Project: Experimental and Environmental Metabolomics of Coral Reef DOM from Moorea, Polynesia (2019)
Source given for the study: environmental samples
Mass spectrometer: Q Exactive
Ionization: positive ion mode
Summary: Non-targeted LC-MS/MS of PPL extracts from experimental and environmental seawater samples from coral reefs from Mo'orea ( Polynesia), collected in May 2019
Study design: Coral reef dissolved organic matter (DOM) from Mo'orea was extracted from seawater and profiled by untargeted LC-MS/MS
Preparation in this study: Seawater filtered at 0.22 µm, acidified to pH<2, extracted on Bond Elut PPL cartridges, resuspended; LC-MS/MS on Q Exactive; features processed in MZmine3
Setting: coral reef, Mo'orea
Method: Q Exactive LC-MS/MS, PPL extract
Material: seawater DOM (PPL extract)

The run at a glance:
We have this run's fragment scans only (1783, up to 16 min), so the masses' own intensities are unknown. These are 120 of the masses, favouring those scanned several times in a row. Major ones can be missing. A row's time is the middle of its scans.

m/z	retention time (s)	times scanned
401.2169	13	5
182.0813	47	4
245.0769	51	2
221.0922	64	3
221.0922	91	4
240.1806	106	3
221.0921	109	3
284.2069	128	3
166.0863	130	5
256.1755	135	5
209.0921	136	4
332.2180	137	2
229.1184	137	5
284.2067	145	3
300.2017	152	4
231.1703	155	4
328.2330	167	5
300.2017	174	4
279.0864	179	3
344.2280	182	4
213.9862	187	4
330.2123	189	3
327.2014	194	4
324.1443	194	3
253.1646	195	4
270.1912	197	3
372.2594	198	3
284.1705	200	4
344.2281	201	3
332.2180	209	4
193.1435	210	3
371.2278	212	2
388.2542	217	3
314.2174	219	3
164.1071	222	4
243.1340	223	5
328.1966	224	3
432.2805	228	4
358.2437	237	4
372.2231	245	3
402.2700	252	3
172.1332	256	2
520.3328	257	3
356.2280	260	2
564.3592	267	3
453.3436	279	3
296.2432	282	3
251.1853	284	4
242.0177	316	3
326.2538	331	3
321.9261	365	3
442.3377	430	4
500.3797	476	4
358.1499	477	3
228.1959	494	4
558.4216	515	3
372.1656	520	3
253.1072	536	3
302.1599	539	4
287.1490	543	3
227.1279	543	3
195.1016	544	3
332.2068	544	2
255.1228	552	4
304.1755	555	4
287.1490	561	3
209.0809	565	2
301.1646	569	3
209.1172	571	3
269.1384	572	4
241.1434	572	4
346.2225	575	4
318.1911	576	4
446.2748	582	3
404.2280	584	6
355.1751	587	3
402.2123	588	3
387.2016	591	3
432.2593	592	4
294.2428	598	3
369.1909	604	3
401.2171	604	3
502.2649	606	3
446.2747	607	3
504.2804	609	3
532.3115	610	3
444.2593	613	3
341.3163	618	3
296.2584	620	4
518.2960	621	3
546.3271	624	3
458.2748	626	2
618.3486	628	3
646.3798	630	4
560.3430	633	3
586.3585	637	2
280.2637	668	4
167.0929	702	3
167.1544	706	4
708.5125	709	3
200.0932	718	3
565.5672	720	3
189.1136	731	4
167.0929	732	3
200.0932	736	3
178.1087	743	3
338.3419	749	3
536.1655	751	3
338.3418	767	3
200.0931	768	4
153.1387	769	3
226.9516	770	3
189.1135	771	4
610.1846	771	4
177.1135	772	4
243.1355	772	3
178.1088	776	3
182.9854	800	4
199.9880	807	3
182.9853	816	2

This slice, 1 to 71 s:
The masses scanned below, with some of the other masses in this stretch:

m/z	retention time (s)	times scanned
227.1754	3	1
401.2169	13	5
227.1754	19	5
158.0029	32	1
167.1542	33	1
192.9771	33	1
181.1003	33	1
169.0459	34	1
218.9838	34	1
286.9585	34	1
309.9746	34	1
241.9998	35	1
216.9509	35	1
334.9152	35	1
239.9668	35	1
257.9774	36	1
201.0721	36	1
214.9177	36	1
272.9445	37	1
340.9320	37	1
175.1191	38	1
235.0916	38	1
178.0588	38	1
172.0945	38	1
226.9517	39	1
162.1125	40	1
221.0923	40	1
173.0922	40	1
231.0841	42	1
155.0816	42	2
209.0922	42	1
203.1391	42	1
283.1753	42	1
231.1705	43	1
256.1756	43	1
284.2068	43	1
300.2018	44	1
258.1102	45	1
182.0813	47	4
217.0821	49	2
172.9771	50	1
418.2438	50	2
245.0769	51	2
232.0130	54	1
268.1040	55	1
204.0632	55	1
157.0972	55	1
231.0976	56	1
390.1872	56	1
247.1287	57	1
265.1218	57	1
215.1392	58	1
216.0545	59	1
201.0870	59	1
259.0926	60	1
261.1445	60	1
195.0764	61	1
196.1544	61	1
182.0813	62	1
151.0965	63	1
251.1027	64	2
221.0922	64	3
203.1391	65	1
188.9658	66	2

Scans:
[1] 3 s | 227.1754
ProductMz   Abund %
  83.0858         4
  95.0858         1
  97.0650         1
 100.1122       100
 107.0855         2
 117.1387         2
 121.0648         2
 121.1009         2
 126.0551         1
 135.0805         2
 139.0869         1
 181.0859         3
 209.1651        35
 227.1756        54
The ion is C12H23N2O2+. Confidence 1.00.
Fragment ions:
- 83.0858 = C6H11+
- 100.1122 = C6H14N+
- 209.1651 = C12H21N2O+
- 227.1756 = C12H23N2O2+ (precursor)

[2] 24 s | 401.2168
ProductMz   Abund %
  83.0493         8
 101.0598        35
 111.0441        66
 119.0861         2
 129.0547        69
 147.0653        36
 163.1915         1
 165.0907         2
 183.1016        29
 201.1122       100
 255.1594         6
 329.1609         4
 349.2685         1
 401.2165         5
The ion is C20H33O8+. Confidence 1.00.
Fragment ions:
- 83.0493 = C5H7O+
- 101.0598 = C5H9O2+
- 111.0441 = C6H7O2+
- 129.0547 = C6H9O3+
- 147.0653 = C6H11O4+
- 183.1016 = C10H15O3+
- 201.1122 = C10H17O4+
- 255.1594 = C14H23O4+
- 401.2165 = C20H33O8+ (precursor)

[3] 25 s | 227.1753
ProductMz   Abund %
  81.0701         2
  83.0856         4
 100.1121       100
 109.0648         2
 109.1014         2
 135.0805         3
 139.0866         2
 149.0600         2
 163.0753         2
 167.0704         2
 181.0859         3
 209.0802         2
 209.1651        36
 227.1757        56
The ion is C12H23N2O2+. Confidence 1.00.
Fragment ions:
- 100.1121 = C6H14N+
- 209.1651 = C12H21N2O+
- 227.1757 = C12H23N2O2+ (precursor)

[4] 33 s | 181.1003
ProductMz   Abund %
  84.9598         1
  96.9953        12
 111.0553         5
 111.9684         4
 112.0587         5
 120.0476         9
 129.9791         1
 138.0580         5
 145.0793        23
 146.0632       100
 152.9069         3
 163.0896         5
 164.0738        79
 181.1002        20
C6H17N2O2S+; most likely C6H16N2O2S as [M+H]+. No structure assigned. Confidence 0.77.
Fragment ions:
- 120.0476 = C4H10NOS+
- 138.0580 = C4H12NO2S+
- 145.0793 = C6H13N2S+
- 146.0632 = C6H12NOS+
- 163.0896 = C6H15N2OS+
- 164.0738 = C6H14NO2S+
- 181.1002 = C6H17N2O2S+ (precursor)

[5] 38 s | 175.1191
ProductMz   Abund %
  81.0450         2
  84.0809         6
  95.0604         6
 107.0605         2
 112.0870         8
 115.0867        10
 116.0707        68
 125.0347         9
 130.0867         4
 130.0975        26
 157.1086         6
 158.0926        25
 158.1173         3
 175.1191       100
[M+H]+ of C6H14N4O2, probably Arginine, NC(N)=NCCCC(N)C(=O)O. Confidence 0.86.
Fragment ions:
- 84.0809 = C5H10N+
- 95.0604 = C5H7N2+
- 112.0870 = C5H10N3+
- 115.0867 = C5H11N2O+
- 116.0707 = C5H10NO2+
- 130.0975 = C5H12N3O+
- 157.1086 = C6H13N4O+
- 158.0926 = C6H12N3O2+
- 175.1191 = C6H15N4O2+ (precursor)
Possible structures for C6H14N4O2 [M+H]+ (probability):
- Arginine, NC(N)=NCCCC(N)C(=O)O 0.86
- none of these 0.14

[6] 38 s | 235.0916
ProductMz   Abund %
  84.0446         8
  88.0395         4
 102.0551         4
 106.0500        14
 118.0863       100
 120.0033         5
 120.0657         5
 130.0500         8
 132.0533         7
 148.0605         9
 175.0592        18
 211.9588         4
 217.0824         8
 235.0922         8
C8H15N2O6+; most likely C8H14N2O6 as [M+H]+. No structure assigned. Confidence 0.92.
Fragment ions:
- 84.0446 = C4H6NO+
- 88.0395 = C3H6NO2+
- 106.0500 = C3H8NO3+
- 118.0863 = C5H12NO2+
- 120.0657 = C4H10NO3+
- 130.0500 = C5H8NO3+
- 148.0605 = C5H10NO4+
- 217.0824 = C8H13N2O5+
- 235.0922 = C8H15N2O6+ (precursor)
Possible structures for C8H14N2O6 [M+H]+ (probability):
- beta-aspartyl-threonine, CC(O)C(NC(=O)CC(N)C(=O)O)C(=O)O 0.27
- aspartylthreonine, CC(O)C(NC(=O)C(N)CC(=O)O)C(=O)O 0.05
- none of these 0.68

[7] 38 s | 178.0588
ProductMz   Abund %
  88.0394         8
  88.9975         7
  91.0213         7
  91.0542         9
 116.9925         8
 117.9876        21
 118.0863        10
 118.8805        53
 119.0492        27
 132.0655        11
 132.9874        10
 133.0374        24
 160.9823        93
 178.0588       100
The ion is C6H9N3NaO2+. Another ion of the same compound would help confirm this.

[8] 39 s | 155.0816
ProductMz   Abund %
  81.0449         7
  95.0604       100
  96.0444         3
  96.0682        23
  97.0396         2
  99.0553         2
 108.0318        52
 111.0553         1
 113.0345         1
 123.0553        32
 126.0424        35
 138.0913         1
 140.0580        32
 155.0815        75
The ion is C7H11N2O2+. Confidence 1.00.
Fragment ions:
- 81.0449 = C4H5N2+
- 95.0604 = C5H7N2+
- 108.0318 = C5H4N2O+•
- 123.0553 = C6H7N2O+
- 126.0424 = C5H6N2O2+•
- 140.0580 = C6H8N2O2+•
- 155.0815 = C7H11N2O2+ (precursor)

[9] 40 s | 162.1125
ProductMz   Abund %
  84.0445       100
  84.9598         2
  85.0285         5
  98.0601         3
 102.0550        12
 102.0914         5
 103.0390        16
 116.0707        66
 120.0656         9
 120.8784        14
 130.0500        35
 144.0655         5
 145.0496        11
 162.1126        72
The ion is C7H16NO3+. Confidence 0.99.
Fragment ions:
- 84.0445 = C4H6NO+
- 85.0285 = C4H5O2+
- 102.0550 = C4H8NO2+
- 102.0914 = C5H12NO+
- 103.0390 = C4H7O3+
- 116.0707 = C5H10NO2+
- 120.0656 = C4H10NO3+
- 162.1126 = C7H16NO3+ (precursor)

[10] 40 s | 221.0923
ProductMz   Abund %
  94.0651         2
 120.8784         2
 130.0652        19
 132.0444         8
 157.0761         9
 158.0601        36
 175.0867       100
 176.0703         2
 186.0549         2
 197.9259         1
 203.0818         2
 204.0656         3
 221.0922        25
Tentatively Oxindolylalanine, NC(CC1C(=O)Nc2ccccc21)C(=O)O (C11H12N2O3, [M+H]+). Confidence 0.64.
Fragment ions:
- 130.0652 = C9H8N+
- 132.0444 = C8H6NO+
- 157.0761 = C10H9N2+
- 158.0601 = C10H8NO+
- 175.0867 = C10H11N2O+
- 221.0922 = C11H13N2O3+ (precursor)
Possible structures for C11H12N2O3 [M+H]+ (probability):
- Oxindolylalanine, NC(CC1C(=O)Nc2ccccc21)C(=O)O 0.64
- O=C(O)C1CC2c3ccccc3NOC2N1 0.04
- 2-(3-amino-2-oxo-3,4-dihydro-1H-quinolin-4-yl)acetic acid, NC1C(=O)Nc2ccccc2C1CC(=O)O 0.04
- O=C(O)C1CC2(O)c3ccccc3NC2N1 0.03
- none of these 0.25

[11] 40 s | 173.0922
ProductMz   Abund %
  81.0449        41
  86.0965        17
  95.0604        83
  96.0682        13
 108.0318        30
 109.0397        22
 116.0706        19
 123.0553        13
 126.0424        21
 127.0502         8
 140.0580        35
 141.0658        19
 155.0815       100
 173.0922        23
C7H13N2O3+; most likely C7H12N2O3 as [M+H]+. No structure assigned. Confidence 0.72.
Fragment ions:
- 81.0449 = C4H5N2+
- 86.0965 = C5H12N+
- 95.0604 = C5H7N2+
- 108.0318 = C5H4N2O+•
- 109.0397 = C5H5N2O+
- 116.0706 = C5H10NO2+
- 123.0553 = C6H7N2O+
- 126.0424 = C5H6N2O2+•
- 127.0502 = C5H7N2O2+
- 140.0580 = C6H8N2O2+•
- 141.0658 = C6H9N2O2+
- 155.0815 = C7H11N2O2+
- 173.0922 = C7H13N2O3+ (precursor)

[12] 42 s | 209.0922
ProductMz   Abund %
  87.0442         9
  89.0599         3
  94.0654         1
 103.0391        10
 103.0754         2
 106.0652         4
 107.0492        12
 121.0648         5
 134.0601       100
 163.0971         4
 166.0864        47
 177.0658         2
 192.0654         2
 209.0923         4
The ion is C10H13N2O3+. Confidence 1.00.
Fragment ions:
- 87.0442 = C4H7O2+
- 103.0391 = C4H7O3+
- 107.0492 = C7H7O+
- 121.0648 = C8H9O+
- 134.0601 = C8H8NO+
- 166.0864 = C9H12NO2+
- 209.0923 = C10H13N2O3+ (precursor)

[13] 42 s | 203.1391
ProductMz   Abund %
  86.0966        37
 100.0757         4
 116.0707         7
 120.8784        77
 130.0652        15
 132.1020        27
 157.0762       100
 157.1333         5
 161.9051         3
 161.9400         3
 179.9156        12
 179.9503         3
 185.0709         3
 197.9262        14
Tentative composition C9H19N2O3+. Much of the strong signal is not assigned to this ion.

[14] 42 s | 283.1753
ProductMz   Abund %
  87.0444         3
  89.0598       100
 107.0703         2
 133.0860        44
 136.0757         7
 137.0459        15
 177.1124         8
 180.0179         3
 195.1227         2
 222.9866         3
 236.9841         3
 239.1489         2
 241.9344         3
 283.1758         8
[M+H]+ of C12H26O7, probably Hexaethylene glycol, OCCOCCOCCOCCOCCOCCO. Confidence 0.81.
Fragment ions:
- 89.0598 = C4H9O2+
- 133.0860 = C6H13O3+
- 177.1124 = C8H17O4+
- 283.1758 = C12H27O7+ (precursor)
Possible structures for C12H26O7 [M+H]+ (probability):
- Hexaethylene glycol, OCCOCCOCCOCCOCCOCCO 0.81
- none of these 0.19

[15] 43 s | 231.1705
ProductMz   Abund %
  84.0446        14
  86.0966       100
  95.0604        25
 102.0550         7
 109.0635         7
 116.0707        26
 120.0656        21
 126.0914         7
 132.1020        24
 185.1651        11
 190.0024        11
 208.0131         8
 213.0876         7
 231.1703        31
C11H23N2O3+; most likely C11H22N2O3 as [M+H]+. No structure assigned. Confidence 0.83. Class: Carboxylic acids and derivatives.
Fragment ions:
- 84.0446 = C4H6NO+
- 86.0966 = C5H12N+
- 95.0604 = C5H7N2+
- 102.0550 = C4H8NO2+
- 116.0707 = C5H10NO2+
- 120.0656 = C4H10NO3+
- 126.0914 = C7H12NO+
- 132.1020 = C6H14NO2+
- 185.1651 = C10H21N2O+
- 231.1703 = C11H23N2O3+ (precursor)

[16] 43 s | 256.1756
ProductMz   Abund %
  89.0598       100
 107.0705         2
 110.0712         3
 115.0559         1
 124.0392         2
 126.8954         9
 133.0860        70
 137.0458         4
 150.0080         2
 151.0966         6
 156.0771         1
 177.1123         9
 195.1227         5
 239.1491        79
pentaethylene glycol, OCCOCCOCCOCCOCCO; C10H22O6, [M+NH4]+. No standard was run. Confidence 0.91.
Fragment ions:
- 89.0598 = C4H9O2+
- 133.0860 = C6H13O3+
- 151.0966 = C6H15O4+
- 177.1123 = C8H17O4+
- 195.1227 = C8H19O5+
- 239.1491 = C10H23O6+
Possible structures for C10H22O6 [M+NH4]+ (probability):
- pentaethylene glycol, OCCOCCOCCOCCOCCO 0.91
- none of these 0.09

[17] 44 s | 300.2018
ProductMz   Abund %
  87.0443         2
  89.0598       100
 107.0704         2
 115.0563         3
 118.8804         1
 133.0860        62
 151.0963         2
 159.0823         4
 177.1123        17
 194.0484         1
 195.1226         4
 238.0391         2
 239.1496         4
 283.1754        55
Appears at about the same time as scan 14, and together they fit one molecule, C12H26O7, as [M+H]+ there and [M+NH4]+ here. Hexaethylene glycol, OCCOCCOCCOCCOCCOCCO; C12H26O7, [M+NH4]+. No standard was run. Confidence 0.94.
Fragment ions:
- 89.0598 = C4H9O2+
- 133.0860 = C6H13O3+
- 283.1754 = C12H27O7+
Possible structures for C12H26O7 [M+NH4]+ (probability):
- Hexaethylene glycol, OCCOCCOCCOCCOCCOCCO 0.94
- none of these 0.06

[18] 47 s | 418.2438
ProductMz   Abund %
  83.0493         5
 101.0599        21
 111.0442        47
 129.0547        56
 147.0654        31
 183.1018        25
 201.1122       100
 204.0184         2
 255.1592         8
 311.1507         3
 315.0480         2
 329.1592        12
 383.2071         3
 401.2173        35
Formula C20H32O8, ion [M+NH4]+. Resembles (AA-BD)2 cylic (C1CCCOC(=O)CCCCC(=O)OCCCCOC(=O)CCCCC(=O)O1) but not peak for peak; possibly an isomer.
Fragment ions:
- 83.0493 = C5H7O+
- 101.0599 = C5H9O2+
- 111.0442 = C6H7O2+
- 129.0547 = C6H9O3+
- 147.0654 = C6H11O4+
- 183.1018 = C10H15O3+
- 201.1122 = C10H17O4+
- 255.1592 = C14H23O4+
- 401.2173 = C20H33O8+

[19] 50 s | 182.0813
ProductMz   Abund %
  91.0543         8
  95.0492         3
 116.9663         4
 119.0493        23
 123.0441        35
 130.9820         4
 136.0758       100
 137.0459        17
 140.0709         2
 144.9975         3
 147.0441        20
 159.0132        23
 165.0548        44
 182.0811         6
Tyrosine, C9H11NO3, [M+H]+, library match (level 2). SMILES NC(Cc1ccc(O)cc1)C(=O)O.
Fragment ions:
- 91.0543 = C7H7+
- 95.0492 = C6H7O+
- 119.0493 = C8H7O+
- 123.0441 = C7H7O2+
- 136.0758 = C8H10NO+
- 147.0441 = C9H7O2+
- 165.0548 = C9H9O3+
- 182.0811 = C9H12NO3+ (precursor)

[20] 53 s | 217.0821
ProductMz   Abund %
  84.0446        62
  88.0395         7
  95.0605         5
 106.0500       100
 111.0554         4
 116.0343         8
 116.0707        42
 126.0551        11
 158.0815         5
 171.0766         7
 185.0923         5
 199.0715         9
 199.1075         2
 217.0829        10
Tentatively O=C1CCC(C(=O)NC(CO)C(=O)O)N1 or a related isomer (C8H12N2O5, [M+H]+). Confidence 0.52. Class: Carboxylic acids and derivatives.
Fragment ions:
- 84.0446 = C4H6NO+
- 88.0395 = C3H6NO2+
- 95.0605 = C5H7N2+
- 106.0500 = C3H8NO3+
- 111.0554 = C5H7N2O+
- 116.0343 = C4H6NO3+
- 116.0707 = C5H10NO2+
- 126.0551 = C6H8NO2+
- 158.0815 = C7H12NO3+
- 171.0766 = C7H11N2O3+
- 199.0715 = C8H11N2O4+
- 217.0829 = C8H13N2O5+ (precursor)

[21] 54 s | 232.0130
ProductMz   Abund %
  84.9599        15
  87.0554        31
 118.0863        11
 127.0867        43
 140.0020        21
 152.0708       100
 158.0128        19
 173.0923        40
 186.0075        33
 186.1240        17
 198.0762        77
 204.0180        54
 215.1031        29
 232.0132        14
Losses from the precursor: CO to 204.0180, CH2O2 to 186.0075, C2H2O3 to 158.0128.

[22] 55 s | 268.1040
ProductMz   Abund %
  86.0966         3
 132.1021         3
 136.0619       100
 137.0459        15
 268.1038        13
C10H14N5O4+; most likely C10H13N5O4 as [M+H]+. No structure assigned. Confidence 0.98.
Fragment ions:
- 136.0619 = C5H6N5+
- 137.0459 = C5H5N4O+
- 268.1038 = C10H14N5O4+ (precursor)
Possible structures for C10H13N5O4 [M+H]+ (probability):
- Adenosine, Nc1ncnc2c1ncn2C1OC(CO)C(O)C1O 0.28
- none of these 0.72

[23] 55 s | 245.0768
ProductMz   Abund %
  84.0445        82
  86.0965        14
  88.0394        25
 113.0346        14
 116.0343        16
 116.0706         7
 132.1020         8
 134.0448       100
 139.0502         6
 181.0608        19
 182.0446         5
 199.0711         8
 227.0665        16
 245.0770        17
Tentatively PyroGlu-Asp, O=C(O)CC(NC(=O)C1CCC(=O)N1)C(=O)O or a related isomer (C9H12N2O6, [M+H]+). Confidence 0.64.
Fragment ions:
- 84.0445 = C4H6NO+
- 88.0394 = C3H6NO2+
- 113.0346 = C4H5N2O2+
- 116.0343 = C4H6NO3+
- 116.0706 = C5H10NO2+
- 134.0448 = C4H8NO4+
- 139.0502 = C6H7N2O2+
- 181.0608 = C8H9N2O3+
- 182.0446 = C8H8NO4+
- 199.0711 = C8H11N2O4+
- 227.0665 = C9H11N2O5+
- 245.0770 = C9H13N2O6+ (precursor)

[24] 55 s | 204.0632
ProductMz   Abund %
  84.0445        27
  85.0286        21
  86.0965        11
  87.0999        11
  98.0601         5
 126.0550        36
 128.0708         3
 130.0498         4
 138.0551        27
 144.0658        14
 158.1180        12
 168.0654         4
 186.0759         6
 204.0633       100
Fragments with one fitting formula: 168.0654 C8H10NO3+, 138.0551 C7H8NO2+, 130.0498 C5H8NO3+, 128.0708 C6H10NO2+, 126.0550 C6H8NO2+, 98.0601 C5H8NO+, 85.0286 C4H5O2+, 84.0445 C4H6NO+. Possible markers: 84.0445 (glutamate or glutamine fragment).

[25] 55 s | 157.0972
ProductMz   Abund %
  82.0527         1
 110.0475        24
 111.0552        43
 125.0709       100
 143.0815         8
C7H13N2O2+; most likely C7H12N2O2 as [M+H]+. No structure assigned. Confidence 0.91.
Fragment ions:
- 110.0475 = C5H6N2O+•
- 111.0552 = C5H7N2O+
- 125.0709 = C6H9N2O+
- 143.0815 = C6H11N2O2+

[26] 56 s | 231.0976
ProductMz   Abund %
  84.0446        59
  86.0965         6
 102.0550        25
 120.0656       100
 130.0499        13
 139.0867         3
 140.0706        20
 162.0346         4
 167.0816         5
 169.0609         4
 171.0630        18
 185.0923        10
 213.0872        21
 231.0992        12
The ion is C9H15N2O5+. Confidence 1.00.
Fragment ions:
- 84.0446 = C4H6NO+
- 86.0965 = C5H12N+
- 102.0550 = C4H8NO2+
- 120.0656 = C4H10NO3+
- 130.0499 = C5H8NO3+
- 140.0706 = C7H10NO2+
- 167.0816 = C8H11N2O2+
- 169.0609 = C7H9N2O3+
- 185.0923 = C8H13N2O3+
- 213.0872 = C9H13N2O4+
- 231.0992 = C9H15N2O5+ (precursor)
Possible structures (probability):
- CC(O)C(NC(=O)C1CCC(=O)N1)C(=O)O as [M+H]+ 0.25
- Glu-Thr, CC(O)C(NC(=O)C(N)CCC(=O)O)C(=O)O as [M+H-H2O]+ 0.20
- gamma-glutamylthreonine, CC(O)C(NC(=O)CCC(N)C(=O)O)C(=O)O as [M+H-H2O]+ 0.04
- none of these 0.51

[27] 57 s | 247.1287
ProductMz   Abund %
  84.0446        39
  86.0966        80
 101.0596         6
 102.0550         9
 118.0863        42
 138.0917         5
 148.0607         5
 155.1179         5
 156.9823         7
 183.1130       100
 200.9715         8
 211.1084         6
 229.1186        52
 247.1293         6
Tentatively H-glu-val-oh, CC(C)C(NC(=O)C(N)CCC(=O)O)C(=O)O or a related isomer (C10H18N2O5, [M+H]+). Confidence 0.53.
Fragment ions:
- 84.0446 = C4H6NO+
- 86.0966 = C5H12N+
- 101.0596 = C5H9O2+
- 102.0550 = C4H8NO2+
- 118.0863 = C5H12NO2+
- 138.0917 = C8H12NO+
- 148.0607 = C5H10NO4+
- 155.1179 = C8H15N2O+
- 183.1130 = C9H15N2O2+
- 211.1084 = C10H15N2O3+
- 229.1186 = C10H17N2O4+
- 247.1293 = C10H19N2O5+ (precursor)

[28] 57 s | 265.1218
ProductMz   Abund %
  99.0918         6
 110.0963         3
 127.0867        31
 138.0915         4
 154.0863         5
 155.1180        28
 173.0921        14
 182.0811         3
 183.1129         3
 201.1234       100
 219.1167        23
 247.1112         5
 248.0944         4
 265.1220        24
C10H21N2O4S+; most likely C10H20N2O4S as [M+H]+. No structure assigned. Confidence 0.95.
Fragment ions:
- 99.0918 = C5H11N2+
- 127.0867 = C6H11N2O+
- 138.0915 = C8H12NO+
- 154.0863 = C8H12NO2+
- 155.1180 = C8H15N2O+
- 173.0921 = C7H13N2O3+
- 201.1234 = C9H17N2O3+
- 219.1167 = C9H19N2O2S+
- 247.1112 = C10H19N2O3S+
- 265.1220 = C10H21N2O4S+ (precursor)
Possible structures for C10H20N2O4S [M+H]+ (probability):
- CC(C)C(NC(=O)C(N)CCS(C)=O)C(=O)O (in silico) 0.19
- none of these 0.81

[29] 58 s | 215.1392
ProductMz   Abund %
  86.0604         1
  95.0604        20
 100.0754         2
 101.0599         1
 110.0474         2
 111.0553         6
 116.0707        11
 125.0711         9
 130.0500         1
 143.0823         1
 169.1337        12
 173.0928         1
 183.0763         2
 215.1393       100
C10H19N2O3+; most likely C10H18N2O3 as [M+H]+. No structure assigned. Confidence 0.96. Class: Carboxylic acids and derivatives.
Fragment ions:
- 86.0604 = C4H8NO+
- 95.0604 = C5H7N2+
- 100.0754 = C5H10NO+
- 101.0599 = C5H9O2+
- 111.0553 = C5H7N2O+
- 116.0707 = C5H10NO2+
- 125.0711 = C6H9N2O+
- 130.0500 = C5H8NO3+
- 143.0823 = C6H11N2O2+
- 169.1337 = C9H17N2O+
- 173.0928 = C7H13N2O3+
- 215.1393 = C10H19N2O3+ (precursor)
Possible structures for C10H18N2O3 [M+H]+ (probability):
- H-Pro-Val-OH, CC(C)C(NC(=O)C1CCCN1)C(=O)O 0.08
- 1-[2-(propan-2-ylamino)acetyl]pyrrolidine-2-carboxylic acid, CC(C)NCC(=O)N1CCCC1C(=O)O 0.04
- none of these 0.88

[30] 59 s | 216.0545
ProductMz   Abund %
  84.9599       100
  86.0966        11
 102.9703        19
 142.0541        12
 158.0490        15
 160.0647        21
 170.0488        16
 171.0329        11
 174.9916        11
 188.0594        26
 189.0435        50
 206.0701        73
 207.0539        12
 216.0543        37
Reads as calcium adduct ion (CaC7H14NO4+). Confidence 0.73.

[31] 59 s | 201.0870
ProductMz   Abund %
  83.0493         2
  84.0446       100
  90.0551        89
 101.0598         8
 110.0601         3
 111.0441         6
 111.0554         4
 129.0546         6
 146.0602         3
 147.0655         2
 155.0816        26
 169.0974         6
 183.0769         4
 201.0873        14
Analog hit: Pyroglutamylglycine | O=C(O)CNC(=O)C1CCC(=O)N1 | [M+H]+ | delta +14.0157 | +CH2. Ion C8H13N2O4+, neutral C8H12N2O4. The scaffold is a hypothesis.
Fragment ions:
- 84.0446 = C4H6NO+
- 90.0551 = C3H8NO2+
- 110.0601 = C6H8NO+
- 155.0816 = C7H11N2O2+
- 183.0769 = C8H11N2O3+
- 201.0873 = C8H13N2O4+ (precursor)

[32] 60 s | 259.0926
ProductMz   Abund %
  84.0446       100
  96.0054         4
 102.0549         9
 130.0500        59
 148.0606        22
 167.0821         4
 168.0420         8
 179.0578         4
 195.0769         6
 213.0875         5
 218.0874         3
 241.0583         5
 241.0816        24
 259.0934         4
The ion is C10H15N2O6+. Confidence 1.00.
Fragment ions:
- 84.0446 = C4H6NO+
- 102.0549 = C4H8NO2+
- 130.0500 = C5H8NO3+
- 148.0606 = C5H10NO4+
- 195.0769 = C9H11N2O3+
- 213.0875 = C9H13N2O4+
- 241.0816 = C10H13N2O5+
- 259.0934 = C10H15N2O6+ (precursor)

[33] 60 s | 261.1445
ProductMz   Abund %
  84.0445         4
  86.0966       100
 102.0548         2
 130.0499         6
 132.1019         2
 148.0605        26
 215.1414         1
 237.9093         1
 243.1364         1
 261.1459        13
Likely Leu-Glu, CC(C)CC(N)C(=O)NC(CCC(=O)O)C(=O)O or a close isomer (C11H20N2O5, [M+H]+). Confidence 0.88.
Fragment ions:
- 86.0966 = C5H12N+
- 130.0499 = C5H8NO3+
- 148.0605 = C5H10NO4+
- 261.1459 = C11H21N2O5+ (precursor)

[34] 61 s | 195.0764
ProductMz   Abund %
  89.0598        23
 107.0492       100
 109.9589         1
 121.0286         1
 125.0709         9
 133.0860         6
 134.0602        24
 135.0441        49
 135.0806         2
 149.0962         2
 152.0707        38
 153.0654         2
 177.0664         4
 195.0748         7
C9H11N2O3+; most likely C9H10N2O3 as [M+H]+. No structure assigned. Confidence 0.83.
Fragment ions:
- 107.0492 = C7H7O+
- 125.0709 = C6H9N2O+
- 134.0602 = C8H8NO+
- 135.0441 = C8H7O2+
- 152.0707 = C8H10NO2+
- 195.0748 = C9H11N2O3+ (precursor)
Possible structures for C9H10N2O3 [M+H]+ (probability):
- NC(=O)NCC(=O)c1ccc(O)cc1 (in silico) 0.12
- NC(=O)NC(=O)Cc1ccc(O)cc1 (in silico) 0.06
- 4-amino-5-(4-hydroxyphenyl)-1,2-oxazolidin-3-one, NC1C(=O)NOC1c1ccc(O)cc1 0.04
- none of these 0.78

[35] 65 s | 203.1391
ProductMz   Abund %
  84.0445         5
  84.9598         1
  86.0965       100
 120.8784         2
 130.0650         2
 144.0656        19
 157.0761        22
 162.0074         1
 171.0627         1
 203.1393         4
C9H19N2O3+; most likely C9H18N2O3 as [M+H]+. No structure assigned. Confidence 0.94.
Fragment ions:
- 84.0445 = C4H6NO+
- 86.0965 = C5H12N+
- 144.0656 = C6H10NO3+
- 203.1393 = C9H19N2O3+ (precursor)
Possible structures for C9H18N2O3 [M+H]+ (probability):
- Ala-Ile, CCC(C)C(NC(=O)C(C)N)C(=O)O 0.23
- Ala-Leu, CC(C)CC(NC(=O)C(C)N)C(=O)O 0.04
- none of these 0.73

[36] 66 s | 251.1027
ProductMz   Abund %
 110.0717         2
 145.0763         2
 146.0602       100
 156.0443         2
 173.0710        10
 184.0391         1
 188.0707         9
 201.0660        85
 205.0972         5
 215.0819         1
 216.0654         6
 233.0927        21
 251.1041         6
C12H15N2O4+; most likely C12H14N2O4 as [M+H]+. No structure assigned. Confidence 0.91.
Fragment ions:
- 146.0602 = C9H8NO+
- 173.0710 = C10H9N2O+
- 188.0707 = C11H10NO2+
- 201.0660 = C11H9N2O2+
- 205.0972 = C11H13N2O2+
- 216.0654 = C12H10NO3+
- 233.0927 = C12H13N2O3+
- 251.1041 = C12H15N2O4+ (precursor)
Possible structures for C12H14N2O4 [M+H]+ (probability):
- COC(=O)C(N)CC1(O)C(=O)Nc2ccccc21 (in silico) 0.11
- none of these 0.89

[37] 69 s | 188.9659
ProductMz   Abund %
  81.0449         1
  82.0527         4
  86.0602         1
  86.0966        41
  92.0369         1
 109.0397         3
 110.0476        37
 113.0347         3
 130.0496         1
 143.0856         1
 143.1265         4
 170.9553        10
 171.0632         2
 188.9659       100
C5H6BrN2O+; most likely C5H5BrN2O as [M+H]+. No structure assigned. Confidence 0.77.
Fragment ions:
- 109.0397 = C5H5N2O+
- 110.0476 = C5H6N2O+•
- 170.9553 = C5H4BrN2+
- 188.9659 = C5H6BrN2O+ (precursor)
Possible structures for C5H5BrN2O [M+H]+ (probability):
- 2-bromo-1-(1H-imidazol-5-yl)ethanone, O=C(CBr)c1cnc[nH]1 0.49
- none of these 0.51

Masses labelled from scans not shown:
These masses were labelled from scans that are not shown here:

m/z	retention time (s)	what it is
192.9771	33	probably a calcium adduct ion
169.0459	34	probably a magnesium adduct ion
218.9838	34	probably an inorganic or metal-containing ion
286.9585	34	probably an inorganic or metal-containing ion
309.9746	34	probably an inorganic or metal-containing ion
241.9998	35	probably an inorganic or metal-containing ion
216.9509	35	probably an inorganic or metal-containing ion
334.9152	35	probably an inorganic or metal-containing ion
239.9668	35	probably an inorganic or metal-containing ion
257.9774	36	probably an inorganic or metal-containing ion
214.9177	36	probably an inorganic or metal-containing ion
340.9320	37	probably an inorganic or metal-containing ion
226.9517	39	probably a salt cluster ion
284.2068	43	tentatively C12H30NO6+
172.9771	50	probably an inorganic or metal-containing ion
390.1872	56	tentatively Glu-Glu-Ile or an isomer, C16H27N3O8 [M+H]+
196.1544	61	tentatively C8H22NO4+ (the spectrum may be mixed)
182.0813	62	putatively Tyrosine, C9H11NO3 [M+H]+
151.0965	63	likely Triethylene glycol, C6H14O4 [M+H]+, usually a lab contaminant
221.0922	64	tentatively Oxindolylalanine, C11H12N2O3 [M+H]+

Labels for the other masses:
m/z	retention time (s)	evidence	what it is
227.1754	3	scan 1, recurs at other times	C12H23N2O2+ (perhaps background, or a peak's tail)
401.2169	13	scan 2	C20H33O8+
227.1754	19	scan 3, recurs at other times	C12H23N2O2+ (perhaps background, or a peak's tail)
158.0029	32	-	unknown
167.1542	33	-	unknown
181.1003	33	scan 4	probably C6H16N2O2S [M+H]+
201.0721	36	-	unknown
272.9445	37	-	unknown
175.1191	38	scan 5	likely Arginine, C6H14N4O2 [M+H]+
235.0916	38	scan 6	probably C8H14N2O6 [M+H]+
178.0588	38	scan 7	probably C6H9N3NaO2+
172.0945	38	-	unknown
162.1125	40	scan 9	C7H16NO3+
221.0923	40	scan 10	tentatively Oxindolylalanine, C11H12N2O3 [M+H]+
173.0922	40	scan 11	probably C7H12N2O3 [M+H]+
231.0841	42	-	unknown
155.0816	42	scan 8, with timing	probably [M+H-H2O]+ of the molecule that gives 173.0922 (C7H12N2O3)
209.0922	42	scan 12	C10H13N2O3+
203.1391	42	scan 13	tentatively C9H19N2O3+ (the spectrum may be mixed)
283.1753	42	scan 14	likely Hexaethylene glycol, C12H26O7 [M+H]+, usually a lab contaminant
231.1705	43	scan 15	probably C11H22N2O3 [M+H]+
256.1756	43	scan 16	pentaethylene glycol, C10H22O6 [M+NH4]+, usually a lab contaminant
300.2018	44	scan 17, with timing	probably [M+NH4]+ of the molecule that gives 283.1753 (likely Hexaethylene glycol), usually a lab contaminant
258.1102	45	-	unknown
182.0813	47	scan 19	putatively Tyrosine, C9H11NO3 [M+H]+
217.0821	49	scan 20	tentatively O=C1CCC(C(=O)NC(CO)C(=O)O)N1 or an isomer, C8H12N2O5 [M+H]+
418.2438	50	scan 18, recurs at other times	tentatively (AA-BD)2 cylic or an isomer, C20H32O8 [M+NH4]+, usually a lab contaminant (perhaps background, or a peak's tail)
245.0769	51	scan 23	tentatively PyroGlu-Asp or an isomer, C9H12N2O6 [M+H]+
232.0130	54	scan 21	unknown
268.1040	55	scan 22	probably C10H13N5O4 [M+H]+
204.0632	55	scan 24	unknown
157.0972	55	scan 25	probably C7H12N2O2 [M+H]+
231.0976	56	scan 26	C9H15N2O5+
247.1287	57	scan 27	tentatively H-glu-val-oh or an isomer, C10H18N2O5 [M+H]+
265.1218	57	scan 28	probably C10H20N2O4S [M+H]+
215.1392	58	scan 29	probably C10H18N2O3 [M+H]+
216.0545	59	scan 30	probably a calcium adduct ion
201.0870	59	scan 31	probably C8H12N2O4 [M+H]+
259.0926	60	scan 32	C10H15N2O6+
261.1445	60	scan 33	likely Leu-Glu or an isomer, C11H20N2O5 [M+H]+
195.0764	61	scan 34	probably C9H10N2O3 [M+H]+
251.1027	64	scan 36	probably C12H14N2O4 [M+H]+
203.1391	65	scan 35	probably C9H18N2O3 [M+H]+
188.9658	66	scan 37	probably C5H5BrN2O [M+H]+

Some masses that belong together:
- At 40 s, 2 masses probably come from one molecule, C7H12N2O3: 173.0922 [M+H]+ and 155.0816 [M+H-H2O]+.
- At 42 s, 2 masses probably come from one molecule, likely Hexaethylene glycol (C12H26O7), usually a lab contaminant: 283.1753 [M+H]+ and 300.2018 [M+NH4]+.